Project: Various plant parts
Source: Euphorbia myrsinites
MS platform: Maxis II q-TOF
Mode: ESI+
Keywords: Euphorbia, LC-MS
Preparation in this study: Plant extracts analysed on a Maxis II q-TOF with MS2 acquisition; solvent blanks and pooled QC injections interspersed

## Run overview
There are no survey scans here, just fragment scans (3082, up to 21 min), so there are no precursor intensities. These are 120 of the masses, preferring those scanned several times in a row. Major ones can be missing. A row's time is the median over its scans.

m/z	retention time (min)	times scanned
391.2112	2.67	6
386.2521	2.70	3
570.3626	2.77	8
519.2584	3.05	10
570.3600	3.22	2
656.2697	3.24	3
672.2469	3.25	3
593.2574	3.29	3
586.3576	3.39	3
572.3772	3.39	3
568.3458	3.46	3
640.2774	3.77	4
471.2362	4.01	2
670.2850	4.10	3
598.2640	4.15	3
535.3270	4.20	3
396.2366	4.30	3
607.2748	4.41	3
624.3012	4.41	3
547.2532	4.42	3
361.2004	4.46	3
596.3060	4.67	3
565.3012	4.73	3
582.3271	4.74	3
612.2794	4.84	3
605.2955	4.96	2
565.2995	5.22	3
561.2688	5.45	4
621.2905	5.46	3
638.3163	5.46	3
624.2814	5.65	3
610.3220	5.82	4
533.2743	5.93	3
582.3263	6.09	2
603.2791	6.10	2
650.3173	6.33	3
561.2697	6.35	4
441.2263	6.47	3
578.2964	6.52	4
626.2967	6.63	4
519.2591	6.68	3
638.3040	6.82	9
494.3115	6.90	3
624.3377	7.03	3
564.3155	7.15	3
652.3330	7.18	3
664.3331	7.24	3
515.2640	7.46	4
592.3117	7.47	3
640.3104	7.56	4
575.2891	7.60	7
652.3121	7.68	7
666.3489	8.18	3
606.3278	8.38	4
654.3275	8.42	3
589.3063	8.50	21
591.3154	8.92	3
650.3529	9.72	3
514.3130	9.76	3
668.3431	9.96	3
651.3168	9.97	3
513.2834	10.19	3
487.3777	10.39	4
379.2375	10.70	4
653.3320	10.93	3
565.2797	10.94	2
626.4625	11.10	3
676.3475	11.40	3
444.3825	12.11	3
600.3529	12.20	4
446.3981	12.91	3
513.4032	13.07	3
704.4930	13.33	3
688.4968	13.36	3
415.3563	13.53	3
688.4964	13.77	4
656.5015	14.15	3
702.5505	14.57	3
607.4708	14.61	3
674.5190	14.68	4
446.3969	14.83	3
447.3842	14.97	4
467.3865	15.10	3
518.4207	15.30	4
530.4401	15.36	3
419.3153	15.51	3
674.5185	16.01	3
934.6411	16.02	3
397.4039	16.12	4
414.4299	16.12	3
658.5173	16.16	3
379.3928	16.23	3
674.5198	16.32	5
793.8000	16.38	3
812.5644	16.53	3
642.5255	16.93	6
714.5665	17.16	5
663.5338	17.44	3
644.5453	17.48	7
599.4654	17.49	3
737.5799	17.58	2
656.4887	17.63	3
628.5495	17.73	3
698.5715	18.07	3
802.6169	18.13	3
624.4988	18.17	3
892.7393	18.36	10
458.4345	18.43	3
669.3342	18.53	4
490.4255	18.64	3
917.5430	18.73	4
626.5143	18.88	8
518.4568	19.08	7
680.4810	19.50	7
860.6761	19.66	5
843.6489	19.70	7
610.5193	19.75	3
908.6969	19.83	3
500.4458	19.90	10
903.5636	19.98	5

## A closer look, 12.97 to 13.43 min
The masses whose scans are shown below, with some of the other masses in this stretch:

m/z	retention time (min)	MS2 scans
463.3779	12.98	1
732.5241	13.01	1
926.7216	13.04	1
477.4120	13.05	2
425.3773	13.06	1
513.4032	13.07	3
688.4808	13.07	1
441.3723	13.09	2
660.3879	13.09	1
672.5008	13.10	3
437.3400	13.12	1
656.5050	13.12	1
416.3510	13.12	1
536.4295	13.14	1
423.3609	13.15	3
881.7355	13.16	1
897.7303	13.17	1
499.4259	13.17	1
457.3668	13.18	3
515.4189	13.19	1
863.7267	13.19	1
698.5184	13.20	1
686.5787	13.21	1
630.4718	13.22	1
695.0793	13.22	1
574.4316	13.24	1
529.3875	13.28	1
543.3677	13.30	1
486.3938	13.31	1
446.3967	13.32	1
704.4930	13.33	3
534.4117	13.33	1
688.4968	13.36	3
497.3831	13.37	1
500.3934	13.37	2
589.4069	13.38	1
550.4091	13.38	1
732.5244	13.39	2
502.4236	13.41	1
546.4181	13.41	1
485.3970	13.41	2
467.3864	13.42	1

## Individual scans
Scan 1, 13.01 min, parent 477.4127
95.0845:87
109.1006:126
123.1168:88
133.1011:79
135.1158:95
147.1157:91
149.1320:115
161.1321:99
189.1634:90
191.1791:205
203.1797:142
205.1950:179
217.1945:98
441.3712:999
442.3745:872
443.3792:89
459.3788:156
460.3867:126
C30H54NO3+; most likely C30H50O3 as [M+NH4]+. No structure assigned. What was isolated is the M+1 isotope of that ion.

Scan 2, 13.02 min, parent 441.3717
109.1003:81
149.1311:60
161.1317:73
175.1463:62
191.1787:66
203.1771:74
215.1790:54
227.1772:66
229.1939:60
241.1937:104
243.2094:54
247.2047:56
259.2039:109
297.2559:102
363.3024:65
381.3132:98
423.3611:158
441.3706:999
The ion is C30H49O2+.
Annotated peaks: 109.1003 C8H13+; 175.1463 C13H19+; 191.1787 C14H23+; 215.1790 C16H23+; 227.1772 C17H23+; 229.1939 C17H25+; 241.1937 C18H25+; 243.2094 C18H27+; 247.2047 C17H27O+; 259.2039 C18H27O+; 297.2559 C22H33+; 363.3024 C27H39+; 381.3132 C27H41O+; 423.3611 C30H47O+; 441.3706 precursor

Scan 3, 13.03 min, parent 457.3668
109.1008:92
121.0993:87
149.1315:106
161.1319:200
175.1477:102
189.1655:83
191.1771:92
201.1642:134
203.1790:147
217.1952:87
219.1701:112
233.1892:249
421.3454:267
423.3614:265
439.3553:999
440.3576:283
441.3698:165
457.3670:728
The ion is C30H49O3+.
Annotated peaks: 109.1008 C8H13+; 175.1477 C13H19+; 203.1790 C15H23+; 217.1952 C16H25+; 233.1892 C16H25O+; 421.3454 C30H45O+; 439.3553 C30H47O2+; 457.3670 precursor

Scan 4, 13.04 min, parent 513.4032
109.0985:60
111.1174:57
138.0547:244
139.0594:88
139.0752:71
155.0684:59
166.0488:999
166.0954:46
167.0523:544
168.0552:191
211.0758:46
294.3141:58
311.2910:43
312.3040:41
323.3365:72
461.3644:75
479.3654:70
The ion is C32H53N2O3+. This ion alone may not settle the call.
Annotated peaks: 138.0547 C7H8NO2+; 139.0752 C8H11O2+; 166.0488 C8H8NO3+; 294.3141 C20H40N+

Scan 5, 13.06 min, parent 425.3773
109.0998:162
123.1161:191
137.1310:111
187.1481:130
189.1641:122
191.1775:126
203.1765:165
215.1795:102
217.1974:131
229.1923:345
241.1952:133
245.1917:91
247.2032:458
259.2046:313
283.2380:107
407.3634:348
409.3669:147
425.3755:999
The ion is C30H49O+.
Annotated peaks: 109.0998 C8H13+; 123.1161 C9H15+; 137.1310 C10H17+; 187.1481 C14H19+; 191.1775 C14H23+; 215.1795 C16H23+; 241.1952 C18H25+; 247.2032 C17H27O+; 259.2046 C18H27O+; 407.3634 C30H47+; 425.3755 precursor

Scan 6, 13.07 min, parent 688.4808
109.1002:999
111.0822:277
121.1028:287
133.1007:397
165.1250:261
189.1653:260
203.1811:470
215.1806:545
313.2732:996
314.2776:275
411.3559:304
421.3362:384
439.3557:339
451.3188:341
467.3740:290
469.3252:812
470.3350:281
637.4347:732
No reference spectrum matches. Formula: undetermined. By mass alone: 109.1002 C8H13+.

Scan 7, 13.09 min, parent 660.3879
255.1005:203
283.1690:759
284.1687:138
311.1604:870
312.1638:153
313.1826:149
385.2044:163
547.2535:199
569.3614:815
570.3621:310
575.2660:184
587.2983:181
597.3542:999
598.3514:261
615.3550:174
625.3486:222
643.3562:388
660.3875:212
Ion formula probably C40H54NO7+.
Annotated peaks: 255.1005 C16H15O3+; 283.1690 C19H23O2+; 284.1687 C11H26NO7+; 313.1826 C23H23N+•; 547.2535 C32H37NO7+•; 569.3614 C38H49O4+; 587.2983 C36H43O7+; 597.3542 C39H49O5+; 598.3514 C38H48NO5+; 615.3550 C38H49NO6+•; 625.3486 C40H49O6+; 643.3562 C40H51O7+; 660.3875 precursor

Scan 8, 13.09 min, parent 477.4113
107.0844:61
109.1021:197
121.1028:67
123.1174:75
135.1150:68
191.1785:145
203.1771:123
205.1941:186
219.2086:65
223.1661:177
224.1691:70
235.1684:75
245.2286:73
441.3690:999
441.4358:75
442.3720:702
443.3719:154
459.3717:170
C30H54NO3+; most likely C30H50O3 as [M+NH4]+. No structure assigned. What was isolated is the M+1 isotope of that ion.

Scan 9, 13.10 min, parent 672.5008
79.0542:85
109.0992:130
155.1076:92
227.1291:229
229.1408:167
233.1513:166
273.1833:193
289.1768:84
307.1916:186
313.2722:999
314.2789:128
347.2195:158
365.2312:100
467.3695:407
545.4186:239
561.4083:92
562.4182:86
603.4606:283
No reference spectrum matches. Formula: undetermined. By mass alone: 79.0542 C6H7+.

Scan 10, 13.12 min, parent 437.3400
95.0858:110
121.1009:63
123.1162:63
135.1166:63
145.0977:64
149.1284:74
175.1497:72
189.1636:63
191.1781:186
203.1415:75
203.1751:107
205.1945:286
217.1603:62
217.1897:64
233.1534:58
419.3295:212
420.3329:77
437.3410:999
The ion is C30H45O2+. Class: Prenol lipids.
Annotated peaks: 95.0858 C7H11+; 123.1162 C9H15+; 135.1166 C10H15+; 189.1636 C14H21+; 191.1781 C14H23+; 203.1415 C14H19O+; 205.1945 C15H25+; 233.1534 C15H21O2+; 419.3295 C30H43O+; 437.3410 precursor

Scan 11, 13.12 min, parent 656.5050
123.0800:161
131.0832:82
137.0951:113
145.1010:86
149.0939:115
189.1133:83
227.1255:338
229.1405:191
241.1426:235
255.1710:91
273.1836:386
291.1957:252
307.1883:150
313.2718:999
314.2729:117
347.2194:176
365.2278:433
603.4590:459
Tentatively CCCCCC(O)C=CC1C(O)CC(O)C1CC=CCC(=O)OC(CO)COC(=O)CCCCCCCCCCCCC(C)C or a related isomer (C37H66O8, [M+NH4]+).
Annotated peaks: 123.0800 C8H11O+; 137.0951 C9H13O+; 145.1010 C11H13+; 227.1255 C12H19O4+; 241.1426 C13H21O4+; 273.1836 C18H25O2+; 291.1957 C18H27O3+; 307.1883 C18H27O4+; 313.2718 C19H37O3+; 347.2194 C21H31O4+; 603.4590 C37H63O6+

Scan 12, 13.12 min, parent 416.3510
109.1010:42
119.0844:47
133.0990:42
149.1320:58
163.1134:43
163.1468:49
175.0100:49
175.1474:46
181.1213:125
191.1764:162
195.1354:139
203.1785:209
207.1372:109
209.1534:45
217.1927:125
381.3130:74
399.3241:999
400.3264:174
The ion is C27H46NO2+.
Annotated peaks: 109.1010 C8H13+; 119.0844 C9H11+; 163.1468 C12H19+; 175.1474 C13H19+; 181.1213 C11H17O2+; 203.1785 C15H23+; 207.1372 C13H19O2+; 209.1534 C13H21O2+; 217.1927 C16H25+; 381.3130 C27H41O+; 399.3241 C27H43O2+

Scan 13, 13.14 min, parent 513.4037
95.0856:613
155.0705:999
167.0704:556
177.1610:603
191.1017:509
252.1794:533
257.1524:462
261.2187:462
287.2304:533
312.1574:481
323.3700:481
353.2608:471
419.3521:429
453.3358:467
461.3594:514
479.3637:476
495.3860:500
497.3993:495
Ion formula probably C32H53N2O3+. This ion alone may not settle the call.

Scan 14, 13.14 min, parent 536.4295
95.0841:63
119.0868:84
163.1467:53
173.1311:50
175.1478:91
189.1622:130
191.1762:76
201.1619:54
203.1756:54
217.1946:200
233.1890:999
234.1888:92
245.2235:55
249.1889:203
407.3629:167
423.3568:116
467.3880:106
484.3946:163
Ion formula probably C32H58NO5+.
Annotated peaks: 163.1467 C12H19+; 173.1311 C13H17+; 175.1478 C13H19+; 189.1622 C14H21+; 201.1619 C15H21+; 217.1946 C16H25+; 233.1890 C16H25O+; 407.3629 C30H47+; 484.3946 C28H54NO5+
Candidates, with the chance of each: COC(=O)OC1CCC2(C)C(CCC3(C)C2CC(O)C2C(C(C)(O)CCC=C(C)C)CCC23C)C1(C)C as [M+NH4]+ (0.13); COC(=O)OC1CCC2(C)C(CCC3(C)C2CC(O)C2C(C(C)=CCCC(C)(C)O)CCC23C)C1(C)C as [M+NH4]+ (0.11); CC(=O)OC1CCC2(C)C(CCC3(C)C2CC(O)C2C(C(C)(O)CCC=C(C)C)C(O)CC23C)C1(C)C as [M+NH4]+ (0.11); CC(C)(O)CCCC(C)(O)C1CCC2(C)C1C(O)CC1C3(C)CCC(OC(=O)CN)C(C)(C)C3CCC12C as [M+H]+ (0.04); something else (0.61)

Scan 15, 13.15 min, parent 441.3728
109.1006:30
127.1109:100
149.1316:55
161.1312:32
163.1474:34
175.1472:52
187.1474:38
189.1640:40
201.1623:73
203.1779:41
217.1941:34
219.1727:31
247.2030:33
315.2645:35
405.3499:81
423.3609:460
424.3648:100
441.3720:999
The ion is C30H49O2+. Class: Prenol lipids.
Annotated peaks: 109.1006 C8H13+; 127.1109 C8H15O+; 163.1474 C12H19+; 175.1472 C13H19+; 187.1474 C14H19+; 189.1640 C14H21+; 201.1623 C15H21+; 203.1779 C15H23+; 217.1941 C16H25+; 219.1727 C15H23O+; 247.2030 C17H27O+; 405.3499 C30H45+; 423.3609 C30H47O+; 441.3720 precursor

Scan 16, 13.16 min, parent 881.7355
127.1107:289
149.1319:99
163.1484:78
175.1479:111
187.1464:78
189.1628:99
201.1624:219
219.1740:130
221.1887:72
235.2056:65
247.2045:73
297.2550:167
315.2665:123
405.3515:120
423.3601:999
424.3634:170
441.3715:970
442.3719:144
The ion is C60H97O4+.
Annotated peaks: 127.1107 C8H15O+; 163.1484 C12H19+; 175.1479 C13H19+; 187.1464 C14H19+; 189.1628 C14H21+; 201.1624 C15H21+; 219.1740 C15H23O+; 221.1887 C15H25O+; 235.2056 C16H27O+; 247.2045 C17H27O+; 297.2550 C22H33+; 315.2665 C22H35O+; 405.3515 C30H45+; 423.3601 C30H47O+; 441.3715 C30H49O2+

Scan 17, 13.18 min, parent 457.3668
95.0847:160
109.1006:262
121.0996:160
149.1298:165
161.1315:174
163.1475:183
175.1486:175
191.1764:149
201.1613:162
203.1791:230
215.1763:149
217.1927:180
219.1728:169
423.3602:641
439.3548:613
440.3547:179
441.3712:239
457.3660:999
The ion is C30H49O3+.
Annotated peaks: 95.0847 C7H11+; 109.1006 C8H13+; 163.1475 C12H19+; 203.1791 C15H23+; 219.1728 C15H23O+; 439.3548 C30H47O2+; 457.3660 precursor

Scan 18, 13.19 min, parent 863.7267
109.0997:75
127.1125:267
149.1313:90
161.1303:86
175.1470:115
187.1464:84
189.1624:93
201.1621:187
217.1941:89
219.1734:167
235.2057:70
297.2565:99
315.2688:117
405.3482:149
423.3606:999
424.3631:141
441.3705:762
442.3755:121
Ion formula probably C60H95O3+. This ion alone may not settle the call.
Annotated peaks: 175.1470 C13H19+; 187.1464 C14H19+; 189.1624 C14H21+; 201.1621 C15H21+; 217.1941 C16H25+; 219.1734 C15H23O+; 235.2057 C16H27O+; 297.2565 C22H33+; 405.3482 C30H45+; 423.3606 C30H47O+; 441.3705 C30H49O2+

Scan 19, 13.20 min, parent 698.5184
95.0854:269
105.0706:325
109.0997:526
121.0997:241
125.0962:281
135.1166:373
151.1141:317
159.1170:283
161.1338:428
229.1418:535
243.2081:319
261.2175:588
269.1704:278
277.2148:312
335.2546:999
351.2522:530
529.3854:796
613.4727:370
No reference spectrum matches. Formula: undetermined. By mass alone: 159.1170 C12H15+, 135.1166 C10H15+, 125.0962 C8H13O+, 95.0854 C7H11+.

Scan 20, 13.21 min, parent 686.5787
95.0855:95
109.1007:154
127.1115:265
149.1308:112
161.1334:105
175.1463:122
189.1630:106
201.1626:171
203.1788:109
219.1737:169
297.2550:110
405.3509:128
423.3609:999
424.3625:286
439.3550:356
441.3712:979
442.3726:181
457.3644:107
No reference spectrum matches. Formula: undetermined. By mass alone: 127.1115 C8H15O+, 109.1007 C8H13+, 95.0855 C7H11+.

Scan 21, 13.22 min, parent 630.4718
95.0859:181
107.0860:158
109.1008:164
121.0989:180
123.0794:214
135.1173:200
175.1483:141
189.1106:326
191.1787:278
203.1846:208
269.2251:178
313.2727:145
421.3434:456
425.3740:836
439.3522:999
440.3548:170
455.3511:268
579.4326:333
Ion formula probably C38H64NO6+.
Annotated peaks: 95.0859 C7H11+; 109.1008 C8H13+; 123.0794 C8H11O+; 175.1483 C13H19+; 189.1106 C9H17O4+; 191.1787 C14H23+; 269.2251 C20H29+; 313.2727 C19H37O3+; 421.3434 C30H45O+; 425.3740 C30H49O+; 455.3511 C30H47O3+

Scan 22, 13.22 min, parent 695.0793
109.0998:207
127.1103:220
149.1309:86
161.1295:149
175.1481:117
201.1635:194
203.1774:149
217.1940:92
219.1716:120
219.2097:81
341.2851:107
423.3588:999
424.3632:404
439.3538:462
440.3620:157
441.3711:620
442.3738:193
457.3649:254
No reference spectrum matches. Formula: undetermined. By mass alone: 109.0998 C8H13+.

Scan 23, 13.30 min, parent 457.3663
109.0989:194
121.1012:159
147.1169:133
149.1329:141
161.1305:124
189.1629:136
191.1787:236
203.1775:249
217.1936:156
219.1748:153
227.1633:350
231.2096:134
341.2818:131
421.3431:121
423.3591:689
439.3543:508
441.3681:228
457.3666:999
The ion is C30H49O3+.
Annotated peaks: 147.1169 C11H15+; 189.1629 C14H21+; 191.1787 C14H23+; 203.1775 C15H23+; 217.1936 C16H25+; 227.1633 C13H23O3+; 231.2096 C17H27+; 341.2818 C24H37O+; 421.3431 C30H45O+; 439.3543 C30H47O2+; 457.3666 precursor

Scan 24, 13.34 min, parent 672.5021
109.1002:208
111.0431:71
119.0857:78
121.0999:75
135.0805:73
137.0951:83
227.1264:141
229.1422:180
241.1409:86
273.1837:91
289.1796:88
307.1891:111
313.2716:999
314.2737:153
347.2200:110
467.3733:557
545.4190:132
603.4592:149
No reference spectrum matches. Tentative formulas, best first: C37H70NO9+, score 0.65. Assuming C37H70NO9+: fragments: 545.4190 C34H57O5+, 467.3733 C28H51O5+, 347.2200 C21H31O4+, 313.2716 C19H37O3+, 307.1891 C18H27O4+, 289.1796 C18H25O3+, 273.1837 C18H25O2+, 241.1409 C13H21O4+, 229.1422 C12H21O4+, 227.1264 C12H19O4+, 137.0951 C9H13O+, 135.0805 C9H11O+, 119.0857 C9H11+, 111.0431 C6H7O2+, 109.1002 C8H13+.

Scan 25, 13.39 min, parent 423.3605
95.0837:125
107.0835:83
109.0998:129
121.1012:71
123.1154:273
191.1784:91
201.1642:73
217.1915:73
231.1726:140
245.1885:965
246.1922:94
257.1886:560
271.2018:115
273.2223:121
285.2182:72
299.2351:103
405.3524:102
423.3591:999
The ion is C30H47O+.
Annotated peaks: 109.0998 C8H13+; 123.1154 C9H15+; 191.1784 C14H23+; 231.1726 C16H23O+; 245.1885 C17H25O+; 257.1886 C18H25O+; 299.2351 C21H31O+; 423.3591 precursor

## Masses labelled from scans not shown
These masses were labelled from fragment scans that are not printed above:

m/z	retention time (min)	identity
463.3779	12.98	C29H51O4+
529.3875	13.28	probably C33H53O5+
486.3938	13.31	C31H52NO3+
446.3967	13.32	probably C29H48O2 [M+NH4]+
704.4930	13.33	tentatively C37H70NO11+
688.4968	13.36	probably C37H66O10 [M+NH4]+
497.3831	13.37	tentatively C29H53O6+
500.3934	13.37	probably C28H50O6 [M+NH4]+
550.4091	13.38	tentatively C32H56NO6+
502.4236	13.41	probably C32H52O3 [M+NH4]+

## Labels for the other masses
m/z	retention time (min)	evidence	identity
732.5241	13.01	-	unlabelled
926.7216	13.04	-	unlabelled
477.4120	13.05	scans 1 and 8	perhaps an isotope peak of C30H54NO3+
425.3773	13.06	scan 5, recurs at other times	C30H49O+ (perhaps background, or a peak's tail)
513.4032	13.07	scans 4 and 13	probably C32H53N2O3+
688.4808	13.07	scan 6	unlabelled
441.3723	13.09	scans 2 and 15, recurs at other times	C30H49O2+ (perhaps background, or a peak's tail)
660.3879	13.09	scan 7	tentatively C40H54NO7+
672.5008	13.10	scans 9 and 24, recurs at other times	unlabelled (perhaps background, or a peak's tail)
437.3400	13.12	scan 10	C30H45O2+
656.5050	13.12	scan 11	tentatively CCCCCC(O)C=CC1C(O)CC(O)C1CC=CCC(=O)OC(CO)COC(=O)CCCCCCCCCCCCC(C)C or an isomer, C37H66O8 [M+NH4]+
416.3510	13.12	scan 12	C27H46NO2+
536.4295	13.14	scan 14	tentatively C32H58NO5+
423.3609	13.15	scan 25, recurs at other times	C30H47O+ (perhaps background, or a peak's tail)
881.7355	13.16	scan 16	C60H97O4+
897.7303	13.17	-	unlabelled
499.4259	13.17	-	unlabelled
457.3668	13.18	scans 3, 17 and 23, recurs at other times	C30H49O3+ (perhaps background, or a peak's tail)
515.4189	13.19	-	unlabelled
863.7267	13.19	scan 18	tentatively C60H95O3+
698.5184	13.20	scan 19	unlabelled
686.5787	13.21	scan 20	unlabelled
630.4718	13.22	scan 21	tentatively C38H64NO6+
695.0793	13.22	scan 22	unlabelled
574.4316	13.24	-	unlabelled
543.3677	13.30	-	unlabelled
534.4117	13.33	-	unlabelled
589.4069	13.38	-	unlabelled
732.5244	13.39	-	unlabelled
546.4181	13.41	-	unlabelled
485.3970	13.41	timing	probably [M+H]+ of the molecule that gives 502.4236 (C32H52O3)
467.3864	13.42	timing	probably [M+H-H2O]+ of the molecule that gives 502.4236 (C32H52O3)

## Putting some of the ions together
- At 13.41 min, 3 masses probably come from one molecule, C32H52O3: 502.4236 [M+NH4]+, 485.3970 [M+H]+ and 467.3864 [M+H-H2O]+.